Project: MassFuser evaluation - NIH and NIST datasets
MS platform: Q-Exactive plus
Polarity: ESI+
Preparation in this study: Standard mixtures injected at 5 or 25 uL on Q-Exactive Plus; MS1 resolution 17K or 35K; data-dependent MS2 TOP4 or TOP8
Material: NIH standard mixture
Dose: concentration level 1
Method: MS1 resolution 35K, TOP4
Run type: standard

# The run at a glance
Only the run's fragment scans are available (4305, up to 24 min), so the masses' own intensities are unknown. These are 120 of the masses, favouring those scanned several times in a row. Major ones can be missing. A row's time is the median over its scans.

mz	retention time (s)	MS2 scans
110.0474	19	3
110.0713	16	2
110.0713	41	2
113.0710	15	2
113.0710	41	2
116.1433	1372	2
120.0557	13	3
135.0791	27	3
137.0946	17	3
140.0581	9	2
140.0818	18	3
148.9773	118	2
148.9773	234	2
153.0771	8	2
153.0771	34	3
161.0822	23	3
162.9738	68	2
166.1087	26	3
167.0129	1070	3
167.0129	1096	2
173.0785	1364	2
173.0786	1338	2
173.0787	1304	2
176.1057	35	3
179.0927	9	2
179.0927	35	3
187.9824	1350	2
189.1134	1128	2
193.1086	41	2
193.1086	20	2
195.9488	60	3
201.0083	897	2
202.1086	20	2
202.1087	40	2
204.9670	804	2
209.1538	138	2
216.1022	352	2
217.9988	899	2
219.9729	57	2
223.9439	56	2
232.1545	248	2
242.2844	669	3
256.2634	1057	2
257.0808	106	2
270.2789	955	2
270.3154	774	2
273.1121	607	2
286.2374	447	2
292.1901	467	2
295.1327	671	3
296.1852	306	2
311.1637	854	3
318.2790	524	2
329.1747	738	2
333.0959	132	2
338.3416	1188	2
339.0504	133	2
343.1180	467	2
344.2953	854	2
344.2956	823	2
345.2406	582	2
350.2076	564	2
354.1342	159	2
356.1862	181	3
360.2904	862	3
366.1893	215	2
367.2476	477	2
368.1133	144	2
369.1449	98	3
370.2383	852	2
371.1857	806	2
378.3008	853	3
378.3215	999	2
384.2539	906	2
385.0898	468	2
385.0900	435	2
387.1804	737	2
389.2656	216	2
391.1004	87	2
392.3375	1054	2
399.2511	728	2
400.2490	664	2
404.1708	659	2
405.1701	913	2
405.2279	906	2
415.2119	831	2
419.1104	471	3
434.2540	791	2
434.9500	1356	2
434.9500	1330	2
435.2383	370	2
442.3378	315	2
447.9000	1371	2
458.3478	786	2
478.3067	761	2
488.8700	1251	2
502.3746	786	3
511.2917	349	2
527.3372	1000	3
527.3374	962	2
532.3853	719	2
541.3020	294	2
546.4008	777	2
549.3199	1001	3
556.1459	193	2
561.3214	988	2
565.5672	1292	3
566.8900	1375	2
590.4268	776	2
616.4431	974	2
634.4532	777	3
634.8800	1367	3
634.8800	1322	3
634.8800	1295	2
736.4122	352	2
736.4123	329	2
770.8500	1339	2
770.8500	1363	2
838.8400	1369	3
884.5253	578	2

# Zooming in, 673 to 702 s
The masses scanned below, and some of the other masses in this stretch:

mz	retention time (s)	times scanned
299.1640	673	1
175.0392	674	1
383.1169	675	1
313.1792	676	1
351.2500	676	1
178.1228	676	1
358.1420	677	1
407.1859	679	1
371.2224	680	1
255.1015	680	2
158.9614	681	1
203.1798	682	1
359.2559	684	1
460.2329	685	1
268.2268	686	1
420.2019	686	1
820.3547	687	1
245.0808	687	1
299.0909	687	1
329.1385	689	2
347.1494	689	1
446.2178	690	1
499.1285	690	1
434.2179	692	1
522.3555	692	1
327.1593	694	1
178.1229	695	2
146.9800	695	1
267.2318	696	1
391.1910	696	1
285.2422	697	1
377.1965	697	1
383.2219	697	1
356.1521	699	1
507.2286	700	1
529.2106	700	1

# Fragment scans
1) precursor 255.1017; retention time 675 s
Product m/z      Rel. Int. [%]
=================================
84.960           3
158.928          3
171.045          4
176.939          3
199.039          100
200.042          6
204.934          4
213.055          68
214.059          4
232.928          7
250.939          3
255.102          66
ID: Likely 3-(alpha,alpha-dimethylallyl)psoralen, C=CC(C)(C)c1cc2cc3ccoc3cc2oc1=O or a close isomer (C16H14O3, [M+H]+). Estimated probability 0.82. Class: Coumarins and derivatives.
Possible structures for C16H14O3 [M+H]+ (probability): 3-(alpha,alpha-dimethylallyl)psoralen, C=CC(C)(C)c1cc2cc3ccoc3cc2oc1=O, p=49%; something else, p=51%
Peak formulas, by exact mass: 199.039 C12H7O3+ (C4H8 lost); 213.055 C13H9O3+ (C3H6 lost); 255.102 C16H15O3+ precursor

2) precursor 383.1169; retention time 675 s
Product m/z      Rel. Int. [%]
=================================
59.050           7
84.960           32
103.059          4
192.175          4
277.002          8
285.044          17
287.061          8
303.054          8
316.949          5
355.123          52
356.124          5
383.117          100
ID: Neutral losses: CO to 355.123. By mass alone: 59.050 C3H7O+.

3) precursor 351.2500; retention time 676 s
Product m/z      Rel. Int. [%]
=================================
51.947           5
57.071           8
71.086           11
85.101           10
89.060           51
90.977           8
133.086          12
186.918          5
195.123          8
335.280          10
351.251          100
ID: Likely formula C19H36O4 ([M+Na]+, ion C19H36NaO4+). Estimated probability 0.76.
Peak formulas, by exact mass: 57.071 C4H9+; 71.086 C5H11+; 85.101 C6H13+; 351.251 C19H36NaO4+ precursor

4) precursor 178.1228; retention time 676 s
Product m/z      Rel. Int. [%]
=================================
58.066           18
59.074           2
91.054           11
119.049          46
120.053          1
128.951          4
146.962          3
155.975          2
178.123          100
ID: Ion formula C11H16NO+; adduct and structure open. Estimated probability 1.00. Class: Benzene and substituted derivatives.
Possible structures for C11H16NO [M]+ (probability): (3-formylphenyl)methyl-trimethylazanium, C[N+](C)(C)Cc1cccc(C=O)c1, p=34%; (2-formylphenyl)methyl-trimethylazanium, C[N+](C)(C)Cc1ccccc1C=O, p=27%; trimethyl(phenacyl)azanium, C[N+](C)(C)CC(=O)c1ccccc1, p=16%; (4-formylphenyl)methyl-trimethylazanium, C[N+](C)(C)Cc1ccc(C=O)cc1, p=4%; something else, p=19%
Peak formulas, by exact mass: 58.066 C3H8N+; 91.054 C7H7+ (C4H9NO lost); 119.049 C8H7O+ (C3H9N lost); 178.123 C11H16NO+ precursor

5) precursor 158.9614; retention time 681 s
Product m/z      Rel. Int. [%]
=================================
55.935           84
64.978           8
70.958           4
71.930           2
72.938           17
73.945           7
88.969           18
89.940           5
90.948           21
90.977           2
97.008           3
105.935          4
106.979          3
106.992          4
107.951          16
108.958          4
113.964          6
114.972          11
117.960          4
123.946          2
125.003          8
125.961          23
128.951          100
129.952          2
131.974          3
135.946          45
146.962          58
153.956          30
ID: Reads as salt cluster ion. Estimated probability 0.80.

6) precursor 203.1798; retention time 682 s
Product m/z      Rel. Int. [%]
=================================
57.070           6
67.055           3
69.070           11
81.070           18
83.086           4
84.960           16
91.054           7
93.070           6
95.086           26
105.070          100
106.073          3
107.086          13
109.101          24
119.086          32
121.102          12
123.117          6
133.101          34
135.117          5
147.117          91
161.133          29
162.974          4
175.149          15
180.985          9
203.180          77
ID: Ion formula C15H23+; adduct and structure open. Estimated probability 1.00.
Peak formulas, by exact mass: 57.070 C4H9+; 69.070 C5H9+; 81.070 C6H9+; 83.086 C6H11+; 91.054 C7H7+; 93.070 C7H9+; 95.086 C7H11+; 105.070 C8H9+ (C7H14 lost); 107.086 C8H11+ (C7H12 lost); 109.101 C8H13+ (C7H10 lost); 119.086 C9H11+ (C6H12 lost); 121.102 C9H13+ (C6H10 lost); 123.117 C9H15+ (C6H8 lost); 133.101 C10H13+ (C5H10 lost); 135.117 C10H15+ (C5H8 lost); 147.117 C11H15+ (C4H8 lost); 161.133 C12H17+ (C3H6 lost); 175.149 C13H19+ (C2H4 lost); 203.180 C15H23+ precursor

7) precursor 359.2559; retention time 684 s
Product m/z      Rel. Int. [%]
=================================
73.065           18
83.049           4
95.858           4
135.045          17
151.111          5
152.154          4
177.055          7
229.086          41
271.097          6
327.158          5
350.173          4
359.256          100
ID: By mass alone: 83.049 C5H7O+, 73.065 C4H9O+.

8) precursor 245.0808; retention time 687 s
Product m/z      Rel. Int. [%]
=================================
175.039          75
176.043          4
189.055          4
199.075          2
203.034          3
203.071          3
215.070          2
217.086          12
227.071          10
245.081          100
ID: Ion formula C14H13O4+; adduct and structure open. Estimated probability 1.00.
Peak formulas, by exact mass: 175.039 C10H7O3+ (C4H6O lost); 189.055 C11H9O3+ (C3H4O lost); 203.034 C11H7O4+ (C3H6 lost); 217.086 C13H13O3+ (CO lost); 227.071 C14H11O3+ (H2O lost); 245.081 C14H13O4+ precursor

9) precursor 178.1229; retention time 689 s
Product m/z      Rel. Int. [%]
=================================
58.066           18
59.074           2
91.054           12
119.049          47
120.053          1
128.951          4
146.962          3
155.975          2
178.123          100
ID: Ion formula C11H16NO+; adduct and structure open. Estimated probability 1.00. Class: Benzene and substituted derivatives.
Possible structures for C11H16NO [M]+ (probability): (3-formylphenyl)methyl-trimethylazanium, C[N+](C)(C)Cc1cccc(C=O)c1, p=34%; (2-formylphenyl)methyl-trimethylazanium, C[N+](C)(C)Cc1ccccc1C=O, p=27%; trimethyl(phenacyl)azanium, C[N+](C)(C)CC(=O)c1ccccc1, p=16%; (4-formylphenyl)methyl-trimethylazanium, C[N+](C)(C)Cc1ccc(C=O)cc1, p=4%; something else, p=19%
Peak formulas, by exact mass: 58.066 C3H8N+; 91.054 C7H7+ (C4H9NO lost); 119.049 C8H7O+ (C3H9N lost); 178.123 C11H16NO+ precursor

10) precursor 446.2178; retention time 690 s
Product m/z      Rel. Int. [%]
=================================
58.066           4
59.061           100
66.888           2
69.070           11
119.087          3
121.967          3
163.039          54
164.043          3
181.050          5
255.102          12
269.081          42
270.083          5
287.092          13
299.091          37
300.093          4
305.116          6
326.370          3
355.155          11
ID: Neutral losses: C3H9NO2 to 355.155. By mass alone: 69.070 C5H9+, 59.061 C2H7N2+.

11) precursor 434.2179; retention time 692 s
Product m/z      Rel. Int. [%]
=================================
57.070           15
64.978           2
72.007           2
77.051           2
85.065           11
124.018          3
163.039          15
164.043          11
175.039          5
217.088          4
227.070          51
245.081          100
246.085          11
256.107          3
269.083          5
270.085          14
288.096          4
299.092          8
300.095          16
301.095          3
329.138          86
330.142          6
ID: [M+NH4]+ of C23H28O7; best candidate, uncertain: CC(C)CC(=O)OC1C(OC(=O)C(C)C)c2c(ccc3ccc(=O)oc23)OC1(C)C. Estimated probability 0.50.
Possible structures for C23H28O7 [M+NH4]+ (probability): CC(C)CC(=O)OC1C(OC(=O)C(C)C)c2c(ccc3ccc(=O)oc23)OC1(C)C, p=50%; CC(C)CC(=O)OC1c2c(ccc3ccc(=O)oc23)OC(C)(C)C1OC(=O)C(C)C, p=7%; CCC(C)C(=O)OC1c2c(ccc3ccc(=O)oc23)OC(C)(C)C1OC(=O)C(C)C, p=3%; something else, p=40%
Peak formulas, by exact mass: 57.070 C4H9+; 85.065 C5H9O+; 163.039 C9H7O3+; 175.039 C10H7O3+; 227.070 C14H11O3+; 245.081 C14H13O4+; 329.138 C19H21O5+

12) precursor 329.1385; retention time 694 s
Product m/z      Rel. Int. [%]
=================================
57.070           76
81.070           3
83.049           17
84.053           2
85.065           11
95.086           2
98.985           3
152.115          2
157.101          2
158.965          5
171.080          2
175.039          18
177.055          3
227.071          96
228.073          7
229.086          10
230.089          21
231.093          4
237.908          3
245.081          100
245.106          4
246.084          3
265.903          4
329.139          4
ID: Ion formula C19H21O5+; adduct and structure open. Estimated probability 0.99. Class: Coumarins and derivatives.
Peak formulas, by exact mass: 57.070 C4H9+; 83.049 C5H7O+; 85.065 C5H9O+; 175.039 C10H7O3+; 227.071 C14H11O3+; 229.086 C14H13O3+; 245.081 C14H13O4+ (C5H8O lost); 329.139 C19H21O5+ precursor

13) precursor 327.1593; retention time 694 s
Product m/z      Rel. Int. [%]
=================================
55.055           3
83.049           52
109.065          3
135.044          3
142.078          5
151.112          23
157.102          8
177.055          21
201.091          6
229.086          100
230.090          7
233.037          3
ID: Ion formula C20H23O4+; adduct and structure open. Estimated probability 1.00.
Peak formulas, by exact mass: 83.049 C5H7O+; 151.112 C10H15O+; 157.102 C12H13+; 177.055 C10H9O3+; 201.091 C13H13O2+; 229.086 C14H13O3+ (C6H10O lost)

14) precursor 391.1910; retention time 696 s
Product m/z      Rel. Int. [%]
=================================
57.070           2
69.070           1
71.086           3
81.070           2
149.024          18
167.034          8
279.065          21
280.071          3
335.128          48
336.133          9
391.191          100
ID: [M+H]+ of C25H26O4; a weak lead is Erysubin F, CC(C)=CCc1cc(-c2coc3c(CC=C(C)C)c(O)ccc3c2=O)ccc1O or something close to it. Estimated probability 0.69. Class: Isoflavonoids.
Peak formulas, by exact mass: 57.070 C4H9+; 71.086 C5H11+; 81.070 C6H9+; 149.024 C8H5O3+; 167.034 C8H7O4+; 279.065 C17H11O4+; 335.128 C21H19O4+ (C4H8 lost); 391.191 C25H27O4+ precursor

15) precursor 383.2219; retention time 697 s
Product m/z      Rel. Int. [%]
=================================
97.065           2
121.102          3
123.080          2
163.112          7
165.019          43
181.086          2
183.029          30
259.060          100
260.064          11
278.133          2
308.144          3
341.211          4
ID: Best ion formula, uncertain: C24H31O4+. This ion alone may not settle the call. Much of the strong signal is not assigned to this ion.

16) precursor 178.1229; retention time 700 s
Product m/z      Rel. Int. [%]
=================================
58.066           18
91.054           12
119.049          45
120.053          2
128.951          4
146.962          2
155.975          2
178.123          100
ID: Ion formula C11H16NO+; adduct and structure open. Estimated probability 1.00.
Possible structures for C11H16NO [M]+ (probability): (3-formylphenyl)methyl-trimethylazanium, C[N+](C)(C)Cc1cccc(C=O)c1, p=18%; (2-formylphenyl)methyl-trimethylazanium, C[N+](C)(C)Cc1ccccc1C=O, p=18%; trimethyl(phenacyl)azanium, C[N+](C)(C)CC(=O)c1ccccc1, p=16%; (4-formylphenyl)methyl-trimethylazanium, C[N+](C)(C)Cc1ccc(C=O)cc1, p=4%; something else, p=44%
Peak formulas, by exact mass: 58.066 C3H8N+; 91.054 C7H7+ (C4H9NO lost); 119.049 C8H7O+ (C3H9N lost); 178.123 C11H16NO+ precursor

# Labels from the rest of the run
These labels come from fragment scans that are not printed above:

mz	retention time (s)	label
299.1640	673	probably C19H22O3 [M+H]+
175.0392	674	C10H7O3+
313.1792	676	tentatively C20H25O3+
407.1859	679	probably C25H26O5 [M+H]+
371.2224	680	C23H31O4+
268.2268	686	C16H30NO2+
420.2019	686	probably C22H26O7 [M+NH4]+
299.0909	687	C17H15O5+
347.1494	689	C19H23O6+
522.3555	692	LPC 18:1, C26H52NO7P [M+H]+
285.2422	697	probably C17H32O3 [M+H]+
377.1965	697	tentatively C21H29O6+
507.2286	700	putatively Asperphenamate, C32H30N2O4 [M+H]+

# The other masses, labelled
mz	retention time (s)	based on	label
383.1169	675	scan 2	unknown
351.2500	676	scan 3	probably C19H36O4 [M+Na]+
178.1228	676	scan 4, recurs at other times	C11H16NO+ (perhaps background, or a peak's tail)
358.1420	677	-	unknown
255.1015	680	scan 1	likely 3-(alpha,alpha-dimethylallyl)psoralen or an isomer, C16H14O3 [M+H]+
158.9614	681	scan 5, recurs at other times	probably a salt cluster ion (perhaps background, or a peak's tail)
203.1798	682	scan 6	C15H23+
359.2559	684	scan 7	unknown
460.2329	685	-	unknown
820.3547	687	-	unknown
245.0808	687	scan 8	C14H13O4+
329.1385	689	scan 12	C19H21O5+
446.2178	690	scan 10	unknown
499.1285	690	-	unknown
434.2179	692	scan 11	tentatively CC(C)CC(=O)OC1C(OC(=O)C(C)C)c2c(ccc3ccc(=O)oc23)OC1(C)C, C23H28O7 [M+NH4]+
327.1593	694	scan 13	C20H23O4+
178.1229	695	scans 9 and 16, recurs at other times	C11H16NO+ (perhaps background, or a peak's tail)
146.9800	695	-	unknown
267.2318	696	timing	probably [M+H-H2O]+ of the molecule that gives 285.2422 (C17H32O3)
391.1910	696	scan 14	tentatively Erysubin F or an isomer, C25H26O4 [M+H]+
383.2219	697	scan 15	tentatively C24H31O4+ (the spectrum may be mixed)
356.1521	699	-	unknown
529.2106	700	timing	probably [M+Na]+ of the molecule that gives 507.2286 (putatively Asperphenamate)

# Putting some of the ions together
- At 697 s, 2 masses probably come from one molecule, C17H32O3: 285.2422 [M+H]+ and 267.2318 [M+H-H2O]+.
- At 700 s, 2 masses probably come from one molecule, putatively Asperphenamate (C32H30N2O4): 507.2286 [M+H]+ and 529.2106 [M+Na]+.